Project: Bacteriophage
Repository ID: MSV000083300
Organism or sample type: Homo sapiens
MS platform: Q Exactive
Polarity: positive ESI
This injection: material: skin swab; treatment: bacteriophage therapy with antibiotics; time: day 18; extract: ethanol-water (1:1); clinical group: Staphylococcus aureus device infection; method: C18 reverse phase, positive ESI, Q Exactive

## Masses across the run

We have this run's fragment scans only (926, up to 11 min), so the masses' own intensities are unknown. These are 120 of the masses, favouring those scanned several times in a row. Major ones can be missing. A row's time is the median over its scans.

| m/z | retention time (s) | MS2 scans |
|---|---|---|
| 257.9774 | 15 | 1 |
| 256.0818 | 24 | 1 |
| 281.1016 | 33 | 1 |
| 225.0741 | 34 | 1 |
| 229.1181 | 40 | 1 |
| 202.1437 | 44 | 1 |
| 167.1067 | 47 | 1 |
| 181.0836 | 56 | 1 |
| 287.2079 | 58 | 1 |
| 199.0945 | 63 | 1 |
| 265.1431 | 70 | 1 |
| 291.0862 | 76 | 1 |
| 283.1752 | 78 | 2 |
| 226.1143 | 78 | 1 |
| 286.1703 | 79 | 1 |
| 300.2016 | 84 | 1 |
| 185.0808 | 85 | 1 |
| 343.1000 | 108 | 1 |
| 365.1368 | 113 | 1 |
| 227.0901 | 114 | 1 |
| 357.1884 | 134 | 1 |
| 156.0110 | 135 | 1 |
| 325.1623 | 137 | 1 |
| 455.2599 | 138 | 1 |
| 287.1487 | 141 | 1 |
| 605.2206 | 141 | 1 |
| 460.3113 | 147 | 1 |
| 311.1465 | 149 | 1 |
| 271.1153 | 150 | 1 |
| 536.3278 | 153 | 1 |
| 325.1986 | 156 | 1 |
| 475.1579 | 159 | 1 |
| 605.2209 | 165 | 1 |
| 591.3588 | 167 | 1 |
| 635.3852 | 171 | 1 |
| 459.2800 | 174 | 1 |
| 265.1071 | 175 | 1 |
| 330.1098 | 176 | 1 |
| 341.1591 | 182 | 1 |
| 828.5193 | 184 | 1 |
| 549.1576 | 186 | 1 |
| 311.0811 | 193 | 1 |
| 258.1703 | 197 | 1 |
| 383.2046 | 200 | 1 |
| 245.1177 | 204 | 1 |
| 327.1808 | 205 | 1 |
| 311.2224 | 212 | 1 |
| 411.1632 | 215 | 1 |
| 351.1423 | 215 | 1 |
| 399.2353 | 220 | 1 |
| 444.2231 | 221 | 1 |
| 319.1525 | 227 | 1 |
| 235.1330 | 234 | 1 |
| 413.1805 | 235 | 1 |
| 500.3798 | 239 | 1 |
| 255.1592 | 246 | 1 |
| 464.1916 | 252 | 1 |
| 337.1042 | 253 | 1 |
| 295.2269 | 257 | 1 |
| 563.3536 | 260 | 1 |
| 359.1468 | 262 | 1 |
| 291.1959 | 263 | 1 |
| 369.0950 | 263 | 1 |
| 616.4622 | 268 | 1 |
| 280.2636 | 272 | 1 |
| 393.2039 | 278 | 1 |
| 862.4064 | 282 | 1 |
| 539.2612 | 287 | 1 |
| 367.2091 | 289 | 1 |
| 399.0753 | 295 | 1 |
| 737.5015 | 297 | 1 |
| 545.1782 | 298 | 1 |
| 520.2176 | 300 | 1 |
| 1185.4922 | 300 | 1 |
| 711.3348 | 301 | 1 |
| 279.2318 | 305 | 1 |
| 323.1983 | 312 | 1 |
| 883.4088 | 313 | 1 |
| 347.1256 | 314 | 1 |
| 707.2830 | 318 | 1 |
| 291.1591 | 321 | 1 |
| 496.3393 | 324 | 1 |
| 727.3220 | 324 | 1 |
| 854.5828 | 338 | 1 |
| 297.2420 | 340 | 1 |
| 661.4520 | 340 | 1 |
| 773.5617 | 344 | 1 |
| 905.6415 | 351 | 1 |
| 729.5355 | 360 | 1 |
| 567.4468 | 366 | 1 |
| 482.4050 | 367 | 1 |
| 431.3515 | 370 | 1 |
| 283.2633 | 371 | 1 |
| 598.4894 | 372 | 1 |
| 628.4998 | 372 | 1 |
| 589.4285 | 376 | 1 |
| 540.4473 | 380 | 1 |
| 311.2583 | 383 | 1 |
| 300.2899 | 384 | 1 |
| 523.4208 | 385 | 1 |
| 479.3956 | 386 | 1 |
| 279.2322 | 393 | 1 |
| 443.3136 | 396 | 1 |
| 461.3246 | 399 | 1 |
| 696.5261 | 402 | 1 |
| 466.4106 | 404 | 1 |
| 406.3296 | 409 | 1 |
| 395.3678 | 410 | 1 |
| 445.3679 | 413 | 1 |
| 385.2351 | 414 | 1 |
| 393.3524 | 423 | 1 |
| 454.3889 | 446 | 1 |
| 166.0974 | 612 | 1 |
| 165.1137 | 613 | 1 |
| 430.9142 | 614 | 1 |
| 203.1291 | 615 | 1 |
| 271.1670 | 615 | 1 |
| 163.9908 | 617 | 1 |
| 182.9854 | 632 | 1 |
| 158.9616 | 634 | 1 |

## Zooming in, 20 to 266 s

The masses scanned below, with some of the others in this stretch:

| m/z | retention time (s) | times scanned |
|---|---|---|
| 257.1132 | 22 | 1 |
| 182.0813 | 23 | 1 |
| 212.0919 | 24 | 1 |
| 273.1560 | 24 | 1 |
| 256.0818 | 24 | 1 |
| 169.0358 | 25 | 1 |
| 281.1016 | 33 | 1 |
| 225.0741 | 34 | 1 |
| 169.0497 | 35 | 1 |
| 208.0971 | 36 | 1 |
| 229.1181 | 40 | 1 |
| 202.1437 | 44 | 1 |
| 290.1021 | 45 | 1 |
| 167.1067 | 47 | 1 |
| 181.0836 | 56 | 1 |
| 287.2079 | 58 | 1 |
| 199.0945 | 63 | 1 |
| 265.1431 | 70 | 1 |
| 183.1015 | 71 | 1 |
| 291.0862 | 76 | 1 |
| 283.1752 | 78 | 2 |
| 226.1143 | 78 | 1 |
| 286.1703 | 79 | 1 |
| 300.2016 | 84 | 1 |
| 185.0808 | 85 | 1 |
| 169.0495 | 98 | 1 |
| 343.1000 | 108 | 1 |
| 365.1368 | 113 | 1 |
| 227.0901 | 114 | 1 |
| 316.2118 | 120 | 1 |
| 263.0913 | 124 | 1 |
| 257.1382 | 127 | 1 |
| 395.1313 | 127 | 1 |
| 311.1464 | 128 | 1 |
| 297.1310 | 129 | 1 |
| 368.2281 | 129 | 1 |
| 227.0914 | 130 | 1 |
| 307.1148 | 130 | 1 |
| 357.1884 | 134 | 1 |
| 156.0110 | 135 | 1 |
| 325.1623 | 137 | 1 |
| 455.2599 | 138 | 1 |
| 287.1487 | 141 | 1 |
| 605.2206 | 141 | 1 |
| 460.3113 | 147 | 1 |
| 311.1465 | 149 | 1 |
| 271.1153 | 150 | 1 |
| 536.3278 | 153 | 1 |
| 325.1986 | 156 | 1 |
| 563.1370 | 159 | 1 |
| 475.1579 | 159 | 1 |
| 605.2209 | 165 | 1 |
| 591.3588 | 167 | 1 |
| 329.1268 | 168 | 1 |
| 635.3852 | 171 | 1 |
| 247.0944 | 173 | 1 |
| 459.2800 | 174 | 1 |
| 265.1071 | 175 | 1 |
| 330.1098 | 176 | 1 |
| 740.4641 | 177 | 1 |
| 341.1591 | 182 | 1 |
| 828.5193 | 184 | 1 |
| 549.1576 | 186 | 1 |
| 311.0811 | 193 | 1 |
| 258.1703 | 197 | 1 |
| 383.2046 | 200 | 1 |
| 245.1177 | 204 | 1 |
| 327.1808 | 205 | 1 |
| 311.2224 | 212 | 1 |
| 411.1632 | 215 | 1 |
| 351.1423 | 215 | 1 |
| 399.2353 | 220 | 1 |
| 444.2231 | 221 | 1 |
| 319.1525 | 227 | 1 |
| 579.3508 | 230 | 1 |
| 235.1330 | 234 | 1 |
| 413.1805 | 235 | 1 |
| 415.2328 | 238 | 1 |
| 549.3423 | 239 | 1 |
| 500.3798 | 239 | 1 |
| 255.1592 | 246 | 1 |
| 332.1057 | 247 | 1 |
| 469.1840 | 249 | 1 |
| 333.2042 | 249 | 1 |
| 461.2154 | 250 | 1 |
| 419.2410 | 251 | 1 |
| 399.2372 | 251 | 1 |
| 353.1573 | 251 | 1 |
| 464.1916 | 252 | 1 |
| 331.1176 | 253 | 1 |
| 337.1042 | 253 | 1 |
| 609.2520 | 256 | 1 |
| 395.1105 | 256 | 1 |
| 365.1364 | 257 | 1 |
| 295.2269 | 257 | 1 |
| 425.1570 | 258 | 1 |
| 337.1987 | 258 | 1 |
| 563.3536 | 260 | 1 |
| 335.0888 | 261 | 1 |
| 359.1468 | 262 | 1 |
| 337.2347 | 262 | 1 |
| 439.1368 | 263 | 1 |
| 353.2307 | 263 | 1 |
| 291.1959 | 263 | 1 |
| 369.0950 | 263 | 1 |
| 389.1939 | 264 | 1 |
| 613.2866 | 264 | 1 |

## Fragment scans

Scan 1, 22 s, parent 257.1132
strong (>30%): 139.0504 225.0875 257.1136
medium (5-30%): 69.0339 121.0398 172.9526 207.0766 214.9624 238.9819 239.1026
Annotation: Tentative composition C11H17N2O5+.
Assigned peaks: 69.0339 C4H5O+ | 121.0398 C6H5N2O+ | 139.0504 C6H7N2O2+ | 207.0766 C10H11N2O3+ | 225.0875 C10H13N2O4+ (loss of CH4O) | 239.1026 C11H15N2O4+ (loss of H2O) | 257.1136 C11H17N2O5+ (precursor)

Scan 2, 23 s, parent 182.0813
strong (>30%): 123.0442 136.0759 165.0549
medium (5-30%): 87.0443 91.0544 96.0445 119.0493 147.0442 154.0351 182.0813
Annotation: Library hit: Tyrosine; C9H11NO3; [M+H]+; NC(Cc1ccc(O)cc1)C(=O)O. Regioisomers cannot be ruled out by MS2.
Assigned peaks: 91.0544 C7H7+ (loss of C2H5NO3) | 119.0493 C8H7O+ (loss of CH5NO2) | 123.0442 C7H7O2+ (loss of C2H5NO) | 136.0759 C8H10NO+ (loss of CH2O2) | 147.0442 C9H7O2+ (loss of H2O + NH3) | 165.0549 C9H9O3+ (loss of NH3) | 182.0813 C9H12NO3+ (precursor)

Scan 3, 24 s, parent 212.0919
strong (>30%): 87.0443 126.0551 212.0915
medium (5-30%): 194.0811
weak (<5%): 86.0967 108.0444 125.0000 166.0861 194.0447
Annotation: C10H14NO4+; most likely C10H13NO4 as [M+H]+. No structure assigned.
Assigned peaks: 87.0443 C4H7O2+ | 126.0551 C6H8NO2+ (loss of C4H6O2) | 194.0811 C10H12NO3+ (loss of H2O) | 212.0915 C10H14NO4+ (precursor)
Possible structures for C10H13NO4 [M+H]+ (probability): 4-(3-hydroxy-2-methyl-4-oxo-1-pyridinyl)butanoic acid, Cc1c(O)c(=O)ccn1CCCC(=O)O 0.12 | 4-[5-hydroxy-2-(hydroxymethyl)pyridin-1-ium-1-yl]butanoate, O=C([O-])CCC[n+]1cc(O)ccc1CO 0.04 | something else 0.84

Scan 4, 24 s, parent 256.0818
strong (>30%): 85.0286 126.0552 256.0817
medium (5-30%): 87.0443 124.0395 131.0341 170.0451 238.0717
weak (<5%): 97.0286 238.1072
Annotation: Composition C11H14NO6+; not identified further.
Assigned peaks: 85.0286 C4H5O2+ | 87.0443 C4H7O2+ | 124.0395 C6H6NO2+ | 126.0552 C6H8NO2+ | 131.0341 C5H7O4+ | 170.0451 C7H8NO4+ (loss of C4H6O2) | 238.0717 C11H12NO5+ (loss of H2O) | 256.0817 C11H14NO6+ (precursor)
Possible structures for C11H13NO6 [M+H]+ (probability): 2-(3-hydroxy-2-methyl-4-oxo-1-pyridinyl)pentanedioic acid, Cc1c(O)c(=O)ccn1C(CCC(=O)O)C(=O)O 0.13 | something else 0.87

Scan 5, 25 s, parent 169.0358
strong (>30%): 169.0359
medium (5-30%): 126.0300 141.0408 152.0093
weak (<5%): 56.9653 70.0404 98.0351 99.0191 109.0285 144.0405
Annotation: C5H4N4O3, seen as [M+H]+. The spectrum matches Uric acid, O=c1[nH]c(=O)c2[nH]c(=O)[nH]c2[nH]1 (MSI level 2). A positional isomer or stereoisomer could give the same spectrum.
Assigned peaks: 98.0351 C3H4N3O+ (loss of C2HNO2) | 99.0191 C3H3N2O2+ (loss of C2H2N2O) | 126.0300 C4H4N3O2+ (loss of HNCO) | 141.0408 C4H5N4O2+ (loss of CO) | 169.0359 C5H5N4O3+ (precursor)

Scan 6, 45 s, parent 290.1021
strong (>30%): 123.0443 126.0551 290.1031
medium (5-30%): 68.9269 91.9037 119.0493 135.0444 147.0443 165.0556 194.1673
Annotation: C15H16NO5+; most likely C15H15NO5 as [M+H]+. No structure assigned.
Assigned peaks: 119.0493 C8H7O+ | 123.0443 C7H7O2+ | 126.0551 C6H8NO2+ | 135.0444 C8H7O2+ | 147.0443 C9H7O2+ | 165.0556 C9H9O3+ | 290.1031 C15H16NO5+ (precursor)

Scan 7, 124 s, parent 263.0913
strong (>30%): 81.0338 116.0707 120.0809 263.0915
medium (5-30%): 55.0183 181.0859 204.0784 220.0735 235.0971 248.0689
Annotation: Neutral losses: CO to 235.0971. Small ions: 120.0809 C8H10N+, 116.0707 C5H10NO2+, 81.0338 C5H5O+, 55.0183 C3H3O+. No formula scored well. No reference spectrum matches.

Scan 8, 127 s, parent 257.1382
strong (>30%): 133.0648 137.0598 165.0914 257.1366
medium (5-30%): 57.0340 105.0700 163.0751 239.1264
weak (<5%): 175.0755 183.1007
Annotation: [M+H]+ of C13H20O5; best candidate, uncertain: 2-[4-(3-Hydroxypropyl)-2-methoxyphenoxy]-1,3-propanediol, COc1cc(CCCO)ccc1OC(CO)CO. Class: Phenol ethers.
Assigned peaks: 57.0340 C3H5O+ | 105.0700 C8H9+ | 133.0648 C9H9O+ | 137.0598 C8H9O2+ | 163.0751 C10H11O2+ | 165.0914 C10H13O2+ (loss of C3H8O3) | 175.0755 C11H11O2+ | 257.1366 C13H21O5+ (precursor)
Possible structures for C13H20O5 [M+H]+ (probability): 2-[4-(3-Hydroxypropyl)-2-methoxyphenoxy]-1,3-propanediol, COc1cc(CCCO)ccc1OC(CO)CO 0.65 | something else 0.35

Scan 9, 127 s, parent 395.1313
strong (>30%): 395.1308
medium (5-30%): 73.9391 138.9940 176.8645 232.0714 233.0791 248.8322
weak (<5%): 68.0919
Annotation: C17H24NaO9+; most likely C17H24O9 as [M+Na]+. No structure assigned.
Assigned peaks: 232.0714 C11H13NaO4+• | 233.0791 C11H14NaO4+ | 395.1308 C17H24NaO9+ (precursor)
Possible structures for C17H24O9 [M+Na]+ (probability): COc1cc(C=CCO)cc(CO)c1OC1OC(CO)C(O)C(O)C1O 0.06 | COc1cc(CC(C)=O)cc(OC)c1OC1OC(CO)C(O)C(O)C1O (in silico) 0.04 | something else 0.90

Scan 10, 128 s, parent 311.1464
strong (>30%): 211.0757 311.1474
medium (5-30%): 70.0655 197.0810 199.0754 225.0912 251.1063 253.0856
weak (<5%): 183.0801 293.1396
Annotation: Composition C14H24NaO6+; not identified further. A better scan would help confirm this. Much of the strong signal is not assigned to this ion.

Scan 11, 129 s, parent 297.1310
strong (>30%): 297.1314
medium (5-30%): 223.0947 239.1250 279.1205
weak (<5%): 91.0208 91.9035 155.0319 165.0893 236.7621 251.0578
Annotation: C13H22NaO6+; most likely C13H22O6 as [M+Na]+. No structure assigned.
Assigned peaks: 155.0319 C5H8NaO4+ | 165.0893 C8H14NaO2+ | 223.0947 C10H16NaO4+ (loss of C3H6O2) | 239.1250 C11H20NaO4+ (loss of C2H2O2) | 279.1205 C13H20NaO5+ (loss of H2O) | 297.1314 C13H22NaO6+ (precursor)

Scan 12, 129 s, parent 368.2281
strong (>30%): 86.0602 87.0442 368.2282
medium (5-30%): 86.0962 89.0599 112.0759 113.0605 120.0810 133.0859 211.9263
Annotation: Tentative composition C16H34NO8+.
Assigned peaks: 86.0602 C4H8NO+ | 86.0962 C5H12N+ | 87.0442 C4H7O2+ | 89.0599 C4H9O2+ | 112.0759 C6H10NO+ | 113.0605 C6H9O2+ | 120.0810 C8H10N+ | 133.0859 C6H13O3+ | 368.2282 C16H34NO8+ (precursor)
Possible structures for C16H33NO8 [M+H]+ (probability): NCCCC(=O)OCCOCCOCCOCCOCCOCCO 0.23 | CC(=O)NCCOCCOCCOCCOCCOCCOCCO (in silico) 0.05 | something else 0.72

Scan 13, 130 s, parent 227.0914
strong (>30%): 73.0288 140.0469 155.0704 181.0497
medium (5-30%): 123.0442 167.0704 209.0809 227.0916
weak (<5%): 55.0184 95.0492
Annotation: Likely COc1cc(C(=O)CCO)cc(OC)c1O (C11H14O5, [M+H]+).
Assigned peaks: 73.0288 C3H5O2+ | 123.0442 C7H7O2+ | 140.0469 C7H8O3+• | 155.0704 C8H11O3+ (*c1cc(OC)c(O)c(OC)c1) | 167.0704 C9H11O3+ (loss of C2H4O2) | 181.0497 C9H9O4+ (loss of C2H6O) | 209.0809 C11H13O4+ (loss of H2O) | 227.0916 C11H15O5+ (precursor)
Possible structures for C11H14O5 [M+H]+ (probability): COc1cc(C(=O)CCO)cc(OC)c1O 0.73 | something else 0.27

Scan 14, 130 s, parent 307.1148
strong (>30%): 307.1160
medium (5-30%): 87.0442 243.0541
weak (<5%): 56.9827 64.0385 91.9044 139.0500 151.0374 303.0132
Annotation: Tentative composition C14H20NaO6+.

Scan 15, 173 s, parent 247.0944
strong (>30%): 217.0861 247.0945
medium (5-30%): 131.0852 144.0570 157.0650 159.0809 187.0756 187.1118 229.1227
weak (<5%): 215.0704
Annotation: Small ions: 131.0852 C10H11+. No formula scored well. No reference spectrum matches.

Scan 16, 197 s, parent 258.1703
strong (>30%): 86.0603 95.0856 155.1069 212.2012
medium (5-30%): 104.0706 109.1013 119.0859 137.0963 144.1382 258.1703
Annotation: C13H24NO4+; most likely C13H23NO4 as [M+H]+. No structure assigned.
Assigned peaks: 86.0603 C4H8NO+ | 95.0856 C7H11+ | 104.0706 C4H10NO2+ | 109.1013 C8H13+ | 119.0859 C9H11+ | 137.0963 C9H13O+ | 144.1382 C8H18NO+ | 155.1069 C9H15O2+ | 258.1703 C13H24NO4+ (precursor)

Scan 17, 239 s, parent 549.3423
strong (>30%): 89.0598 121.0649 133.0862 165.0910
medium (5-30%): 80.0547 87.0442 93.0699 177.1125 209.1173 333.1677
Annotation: Ranked ion formulas (unconfirmed): C31H49O8+ 0.81. Under C31H49O8+: fragments: 209.1173 C12H17O3+, 165.0910 C10H13O2+, 121.0649 C8H9O+, 93.0699 C7H9+, 87.0442 C4H7O2+. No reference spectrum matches.

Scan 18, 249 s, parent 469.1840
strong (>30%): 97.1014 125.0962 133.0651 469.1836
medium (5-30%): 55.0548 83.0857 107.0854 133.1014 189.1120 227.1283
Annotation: Small ions: 133.1014 C10H13+, 125.0962 C8H13O+, 107.0854 C8H11+, 97.1014 C7H13+, 83.0857 C6H11+, 55.0548 C4H7+. No formula scored well. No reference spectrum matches.

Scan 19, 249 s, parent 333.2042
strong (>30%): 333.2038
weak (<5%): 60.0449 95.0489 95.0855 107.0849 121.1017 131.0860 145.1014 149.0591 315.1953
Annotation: Tentative composition C18H30NaO4+. A better scan would help confirm this.
Assigned peaks: 95.0489 C6H7O+ | 95.0855 C7H11+ | 107.0849 C8H11+ | 121.1017 C9H13+ | 131.0860 C10H11+ | 145.1014 C11H13+ | 149.0591 C9H9O2+ | 333.2038 C18H30NaO4+ (precursor)

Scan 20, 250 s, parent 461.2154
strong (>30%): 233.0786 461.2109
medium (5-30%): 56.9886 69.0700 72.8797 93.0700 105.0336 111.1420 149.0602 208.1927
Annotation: Small ions: 93.0700 C7H9+, 69.0700 C5H9+. Ranked ion formulas (unconfirmed): C18H38O11P+ 0.17. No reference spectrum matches.

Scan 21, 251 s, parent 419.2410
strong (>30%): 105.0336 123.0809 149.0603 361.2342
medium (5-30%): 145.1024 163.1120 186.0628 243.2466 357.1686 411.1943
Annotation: Small ions: 163.1120 C11H15O+, 123.0809 C8H11O+. Ranked ion formulas (unconfirmed): C22H36NaO6+ 0.16. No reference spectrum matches.

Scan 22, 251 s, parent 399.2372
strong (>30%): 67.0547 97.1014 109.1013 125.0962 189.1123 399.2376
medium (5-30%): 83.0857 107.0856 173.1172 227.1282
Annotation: C21H35O7+; most likely C21H34O7 as [M+H]+. No structure assigned.
Assigned peaks: 67.0547 C5H7+ | 83.0857 C6H11+ | 97.1014 C7H13+ | 107.0856 C8H11+ | 109.1013 C8H13+ | 125.0962 C8H13O+ | 173.1172 C9H17O3+ | 189.1123 C9H17O4+ | 227.1282 C12H19O4+ | 399.2376 C21H35O7+ (precursor)

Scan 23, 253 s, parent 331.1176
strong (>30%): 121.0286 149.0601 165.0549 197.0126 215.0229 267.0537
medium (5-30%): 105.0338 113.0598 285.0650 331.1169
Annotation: C18H19O6+; most likely C18H18O6 as [M+H]+. No structure assigned.
Assigned peaks: 105.0338 C7H5O+ | 113.0598 C6H9O2+ | 121.0286 C7H5O2+ | 149.0601 C9H9O2+ | 165.0549 C9H9O3+ | 331.1169 C18H19O6+ (precursor)
Possible structures for C18H18O6 [M+H]+ (probability): O=C(OCCOCCOC(=O)c1ccc(O)cc1)c1ccccc1 (in silico) 0.09 | O=C(OCCOCCOC(=O)c1ccccc1O)c1ccccc1 (in silico) 0.08 | something else 0.83

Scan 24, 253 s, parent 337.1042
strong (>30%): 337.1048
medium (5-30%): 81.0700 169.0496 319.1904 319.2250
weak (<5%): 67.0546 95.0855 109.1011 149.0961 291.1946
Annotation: Tentative composition C18H18NaO5+. A better scan would help confirm this.
Assigned peaks: 67.0546 C5H7+ | 81.0700 C6H9+ | 95.0855 C7H11+ | 109.1011 C8H13+ | 149.0961 C10H13O+ | 169.0496 C8H9O4+ | 337.1048 C18H18NaO5+ (precursor)

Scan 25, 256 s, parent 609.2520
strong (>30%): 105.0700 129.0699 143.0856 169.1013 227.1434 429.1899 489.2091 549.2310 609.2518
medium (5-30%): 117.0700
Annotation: C28H42NaO13+; most likely C28H42O13 as [M+Na]+. No structure assigned.
Assigned peaks: 105.0700 C8H9+ | 117.0700 C9H9+ | 129.0699 C10H9+ | 143.0856 C11H11+ | 169.1013 C13H13+ | 227.1434 C16H19O+ | 429.1899 C22H30NaO7+ | 489.2091 C24H34NaO9+ | 549.2310 C26H38NaO11+ (loss of C2H4O2) | 609.2518 C28H42NaO13+ (precursor)

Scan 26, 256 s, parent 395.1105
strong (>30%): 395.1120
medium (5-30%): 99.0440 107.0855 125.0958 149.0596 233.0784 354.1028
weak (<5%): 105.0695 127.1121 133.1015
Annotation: Tentative composition C20H20NaO7+. A better scan would help confirm this.
Assigned peaks: 99.0440 C5H7O2+ | 105.0695 C8H9+ | 107.0855 C8H11+ | 125.0958 C8H13O+ | 127.1121 C8H15O+ | 133.1015 C10H13+ | 149.0596 C9H9O2+ | 233.0784 C11H14NaO4+ | 395.1120 C20H20NaO7+ (precursor)

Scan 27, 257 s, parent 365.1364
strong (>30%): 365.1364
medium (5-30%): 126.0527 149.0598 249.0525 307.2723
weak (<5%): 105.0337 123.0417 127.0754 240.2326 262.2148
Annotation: Small ions: 127.0754 C7H11O2+. No formula scored well. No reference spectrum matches.

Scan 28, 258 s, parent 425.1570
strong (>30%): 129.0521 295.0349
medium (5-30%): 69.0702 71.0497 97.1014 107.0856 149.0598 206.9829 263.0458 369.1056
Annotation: Tentative composition C22H26NaO7+. A better scan would help confirm this.

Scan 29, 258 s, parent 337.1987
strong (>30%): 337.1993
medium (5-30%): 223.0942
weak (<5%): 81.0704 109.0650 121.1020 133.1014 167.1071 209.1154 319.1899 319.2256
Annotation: Tentative composition C17H30NaO5+.
Assigned peaks: 81.0704 C6H9+ | 109.0650 C7H9O+ | 121.1020 C9H13+ | 133.1014 C10H13+ | 167.1071 C10H15O2+ | 209.1154 C10H18NaO3+ | 223.0942 C10H16NaO4+ | 337.1993 C17H30NaO5+ (precursor)

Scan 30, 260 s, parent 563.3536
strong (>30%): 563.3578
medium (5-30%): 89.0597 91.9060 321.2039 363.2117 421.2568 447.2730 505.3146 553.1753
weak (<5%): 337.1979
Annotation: Tentative composition C30H52NaO8+. A better scan would help confirm this.
Assigned peaks: 321.2039 C17H30NaO4+ | 337.1979 C17H30NaO5+ | 421.2568 C22H38NaO6+ | 447.2730 C24H40NaO6+ | 505.3146 C27H46NaO7+ (loss of C3H6O) | 563.3578 C30H52NaO8+ (precursor)
Possible structures for C30H52O8 [M+Na]+ (probability): CC(C)(O)C=CCC(C)(O)C1CCC(C)(C2CCC(C3(C)CCC(C(C)(O)CC=CC(C)(C)OO)O3)O2)O1 0.15 | something else 0.85

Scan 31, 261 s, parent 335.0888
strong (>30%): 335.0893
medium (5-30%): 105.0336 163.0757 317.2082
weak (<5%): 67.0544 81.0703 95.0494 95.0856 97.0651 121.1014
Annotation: Tentative composition C18H16NaO5+.
Assigned peaks: 67.0544 C5H7+ | 81.0703 C6H9+ | 95.0494 C6H7O+ | 95.0856 C7H11+ | 97.0651 C6H9O+ | 105.0336 C7H5O+ | 163.0757 C10H11O2+ | 335.0893 C18H16NaO5+ (precursor)

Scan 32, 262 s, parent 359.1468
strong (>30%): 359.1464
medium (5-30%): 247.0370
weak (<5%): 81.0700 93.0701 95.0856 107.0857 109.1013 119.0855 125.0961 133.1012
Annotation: Tentative composition C18H24NaO6+. A better scan would help confirm this.
Assigned peaks: 81.0700 C6H9+ | 93.0701 C7H9+ | 95.0856 C7H11+ | 107.0857 C8H11+ | 109.1013 C8H13+ | 119.0855 C9H11+ | 125.0961 C8H13O+ | 133.1012 C10H13+ | 359.1464 C18H24NaO6+ (precursor)

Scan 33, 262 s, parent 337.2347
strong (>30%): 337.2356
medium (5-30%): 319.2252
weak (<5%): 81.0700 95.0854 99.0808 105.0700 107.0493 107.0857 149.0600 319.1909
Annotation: Tentative composition C18H34NaO4+.
Assigned peaks: 81.0700 C6H9+ | 95.0854 C7H11+ | 99.0808 C6H11O+ | 105.0700 C8H9+ | 107.0493 C7H7O+ | 107.0857 C8H11+ | 319.2252 C18H32NaO3+ (loss of H2O) | 337.2356 C18H34NaO4+ (precursor)

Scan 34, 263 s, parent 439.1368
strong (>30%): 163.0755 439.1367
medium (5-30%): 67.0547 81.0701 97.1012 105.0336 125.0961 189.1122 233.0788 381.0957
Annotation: C22H24NaO8+; most likely C22H24O8 as [M+Na]+. No structure assigned.
Assigned peaks: 67.0547 C5H7+ | 81.0701 C6H9+ | 97.1012 C7H13+ | 105.0336 C7H5O+ | 125.0961 C8H13O+ | 163.0755 C10H11O2+ | 189.1122 C9H17O4+ | 233.0788 C11H14NaO4+ | 381.0957 C19H18NaO7+ (loss of C3H6O) | 439.1367 C22H24NaO8+ (precursor)

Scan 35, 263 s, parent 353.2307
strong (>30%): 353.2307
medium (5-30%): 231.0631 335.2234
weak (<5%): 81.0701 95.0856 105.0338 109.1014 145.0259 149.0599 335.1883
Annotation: Tentative composition C18H34NaO5+. A better scan would help confirm this.

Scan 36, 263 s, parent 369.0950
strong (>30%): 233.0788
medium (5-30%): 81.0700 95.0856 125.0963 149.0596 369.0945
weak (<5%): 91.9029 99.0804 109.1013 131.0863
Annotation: Tentative composition C18H18NaO7+.
Assigned peaks: 81.0700 C6H9+ | 95.0856 C7H11+ | 99.0804 C6H11O+ | 109.1013 C8H13+ | 125.0963 C8H13O+ | 149.0596 C9H9O2+ | 233.0788 C11H14NaO4+ | 369.0945 C18H18NaO7+ (precursor)

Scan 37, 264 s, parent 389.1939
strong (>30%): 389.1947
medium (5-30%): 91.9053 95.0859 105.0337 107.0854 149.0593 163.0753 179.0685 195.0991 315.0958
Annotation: Tentative composition C20H30NaO6+.
Assigned peaks: 95.0859 C7H11+ | 105.0337 C7H5O+ | 107.0854 C8H11+ | 149.0593 C9H9O2+ | 163.0753 C10H11O2+ | 179.0685 C8H12NaO3+ | 195.0991 C9H16NaO3+ | 389.1947 C20H30NaO6+ (precursor)

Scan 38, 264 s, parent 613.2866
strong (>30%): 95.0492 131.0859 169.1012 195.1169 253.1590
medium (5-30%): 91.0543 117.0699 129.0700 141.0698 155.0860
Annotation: Ranked ion formulas (unconfirmed): C30H45O13+ 0.62; C31H41N4O9+ 0.11. If right, neutral C30H44O13, [M+H]+. Under C30H45O13+: assigned product ions: 253.1590 C18H21O+, 195.1169 C15H15+, 169.1012 C13H13+, 155.0860 C12H11+, 141.0698 C11H9+, 131.0859 C10H11+, 129.0700 C10H9+, 117.0699 C9H9+, 95.0492 C6H7O+, 91.0543 C7H7+. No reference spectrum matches.

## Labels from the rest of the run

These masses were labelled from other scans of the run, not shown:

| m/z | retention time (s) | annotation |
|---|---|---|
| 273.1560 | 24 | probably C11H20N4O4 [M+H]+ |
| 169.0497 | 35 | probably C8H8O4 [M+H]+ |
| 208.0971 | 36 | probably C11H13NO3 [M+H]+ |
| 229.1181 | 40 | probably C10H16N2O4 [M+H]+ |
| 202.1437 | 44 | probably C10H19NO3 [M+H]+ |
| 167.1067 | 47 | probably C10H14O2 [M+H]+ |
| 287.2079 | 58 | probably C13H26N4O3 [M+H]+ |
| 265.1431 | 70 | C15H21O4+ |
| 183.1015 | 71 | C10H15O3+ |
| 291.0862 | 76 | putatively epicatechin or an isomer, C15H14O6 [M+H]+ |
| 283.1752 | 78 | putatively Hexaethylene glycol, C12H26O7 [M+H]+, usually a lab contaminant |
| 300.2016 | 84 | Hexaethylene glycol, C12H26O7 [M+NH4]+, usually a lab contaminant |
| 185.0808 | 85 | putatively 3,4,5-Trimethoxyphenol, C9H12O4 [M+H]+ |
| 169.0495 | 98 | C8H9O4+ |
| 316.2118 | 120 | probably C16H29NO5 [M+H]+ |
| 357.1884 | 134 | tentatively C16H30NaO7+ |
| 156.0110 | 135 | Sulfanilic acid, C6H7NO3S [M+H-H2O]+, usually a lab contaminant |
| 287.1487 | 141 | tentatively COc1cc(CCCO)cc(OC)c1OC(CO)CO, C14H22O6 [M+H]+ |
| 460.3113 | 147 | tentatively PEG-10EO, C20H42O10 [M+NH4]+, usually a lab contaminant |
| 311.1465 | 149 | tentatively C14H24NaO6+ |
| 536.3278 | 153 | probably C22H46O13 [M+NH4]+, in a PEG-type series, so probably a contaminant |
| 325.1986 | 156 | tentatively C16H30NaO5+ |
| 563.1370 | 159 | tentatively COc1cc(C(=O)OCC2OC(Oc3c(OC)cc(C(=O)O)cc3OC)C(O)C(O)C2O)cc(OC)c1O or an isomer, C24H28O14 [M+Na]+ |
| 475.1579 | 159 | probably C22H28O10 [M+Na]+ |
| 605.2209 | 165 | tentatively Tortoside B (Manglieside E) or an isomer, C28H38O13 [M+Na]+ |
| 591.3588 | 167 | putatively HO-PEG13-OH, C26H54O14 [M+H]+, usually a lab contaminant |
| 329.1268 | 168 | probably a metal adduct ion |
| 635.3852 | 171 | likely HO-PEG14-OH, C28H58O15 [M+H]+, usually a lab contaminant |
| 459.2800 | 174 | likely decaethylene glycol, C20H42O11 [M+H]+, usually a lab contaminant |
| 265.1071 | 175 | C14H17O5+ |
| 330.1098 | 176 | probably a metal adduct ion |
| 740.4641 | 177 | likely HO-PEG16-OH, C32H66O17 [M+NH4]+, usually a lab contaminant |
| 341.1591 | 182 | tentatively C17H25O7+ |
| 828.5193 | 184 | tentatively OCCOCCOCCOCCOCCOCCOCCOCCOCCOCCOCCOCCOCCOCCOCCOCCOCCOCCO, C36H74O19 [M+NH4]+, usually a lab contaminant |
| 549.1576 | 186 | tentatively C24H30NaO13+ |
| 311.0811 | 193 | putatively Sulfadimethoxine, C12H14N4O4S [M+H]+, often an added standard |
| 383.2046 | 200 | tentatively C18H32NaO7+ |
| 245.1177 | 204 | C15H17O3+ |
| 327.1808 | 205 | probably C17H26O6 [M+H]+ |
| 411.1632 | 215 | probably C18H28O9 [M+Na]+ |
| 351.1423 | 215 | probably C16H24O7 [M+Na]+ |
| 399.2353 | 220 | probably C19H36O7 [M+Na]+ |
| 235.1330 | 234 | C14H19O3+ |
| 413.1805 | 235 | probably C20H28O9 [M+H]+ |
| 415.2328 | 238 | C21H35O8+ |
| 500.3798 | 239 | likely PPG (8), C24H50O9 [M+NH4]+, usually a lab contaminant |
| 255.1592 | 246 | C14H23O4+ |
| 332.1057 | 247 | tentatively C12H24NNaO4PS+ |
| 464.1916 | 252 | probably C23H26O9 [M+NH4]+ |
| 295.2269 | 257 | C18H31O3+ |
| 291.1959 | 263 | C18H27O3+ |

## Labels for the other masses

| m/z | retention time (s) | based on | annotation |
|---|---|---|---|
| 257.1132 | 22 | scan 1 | tentatively C11H17N2O5+ |
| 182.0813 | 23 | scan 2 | putatively Tyrosine, C9H11NO3 [M+H]+ |
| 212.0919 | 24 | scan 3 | probably C10H13NO4 [M+H]+ |
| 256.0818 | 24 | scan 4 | C11H14NO6+ |
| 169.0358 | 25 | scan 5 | putatively Uric acid, C5H4N4O3 [M+H]+ |
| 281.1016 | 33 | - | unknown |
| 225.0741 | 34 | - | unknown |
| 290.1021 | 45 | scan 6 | probably C15H15NO5 [M+H]+ |
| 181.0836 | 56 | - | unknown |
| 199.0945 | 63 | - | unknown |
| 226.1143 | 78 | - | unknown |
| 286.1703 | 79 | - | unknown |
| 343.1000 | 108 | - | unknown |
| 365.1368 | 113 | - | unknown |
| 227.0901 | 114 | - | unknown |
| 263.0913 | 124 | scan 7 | unknown |
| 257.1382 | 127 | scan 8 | tentatively 2-[4-(3-Hydroxypropyl)-2-methoxyphenoxy]-1,3-propanediol, C13H20O5 [M+H]+ |
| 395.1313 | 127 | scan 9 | probably C17H24O9 [M+Na]+ |
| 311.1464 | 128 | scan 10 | probably C14H24NaO6+ (the spectrum may be mixed) |
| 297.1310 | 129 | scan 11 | probably C13H22O6 [M+Na]+ |
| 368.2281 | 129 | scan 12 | tentatively C16H34NO8+ |
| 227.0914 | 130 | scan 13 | likely COc1cc(C(=O)CCO)cc(OC)c1O, C11H14O5 [M+H]+ |
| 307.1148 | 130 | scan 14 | tentatively C14H20NaO6+ |
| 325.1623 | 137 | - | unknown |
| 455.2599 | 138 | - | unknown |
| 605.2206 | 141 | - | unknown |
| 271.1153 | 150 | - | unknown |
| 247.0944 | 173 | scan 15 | unknown |
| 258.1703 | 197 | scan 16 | probably C13H23NO4 [M+H]+ |
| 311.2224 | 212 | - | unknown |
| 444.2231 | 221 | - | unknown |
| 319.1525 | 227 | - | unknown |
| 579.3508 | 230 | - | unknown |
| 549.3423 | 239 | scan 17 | unknown |
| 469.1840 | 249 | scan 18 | unknown |
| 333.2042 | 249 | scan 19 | tentatively C18H30NaO4+ |
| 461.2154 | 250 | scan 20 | unknown |
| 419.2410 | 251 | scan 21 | unknown |
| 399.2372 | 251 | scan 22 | probably C21H34O7 [M+H]+ |
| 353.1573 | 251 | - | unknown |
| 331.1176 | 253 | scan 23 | probably C18H18O6 [M+H]+ |
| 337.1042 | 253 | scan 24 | tentatively C18H18NaO5+ |
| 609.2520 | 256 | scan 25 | probably C28H42O13 [M+Na]+ |
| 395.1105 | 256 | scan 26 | tentatively C20H20NaO7+ |
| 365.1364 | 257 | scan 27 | unknown |
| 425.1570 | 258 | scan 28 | tentatively C22H26NaO7+ |
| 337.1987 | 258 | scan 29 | tentatively C17H30NaO5+ |
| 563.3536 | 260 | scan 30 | tentatively C30H52NaO8+ |
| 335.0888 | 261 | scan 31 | tentatively C18H16NaO5+ |
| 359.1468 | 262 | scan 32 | tentatively C18H24NaO6+ |
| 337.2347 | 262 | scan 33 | tentatively C18H34NaO4+ |
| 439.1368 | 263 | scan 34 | probably C22H24O8 [M+Na]+ |
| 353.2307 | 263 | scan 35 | tentatively C18H34NaO5+ |
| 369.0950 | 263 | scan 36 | tentatively C18H18NaO7+ |
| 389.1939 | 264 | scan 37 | tentatively C20H30NaO6+ |
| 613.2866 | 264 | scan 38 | unknown |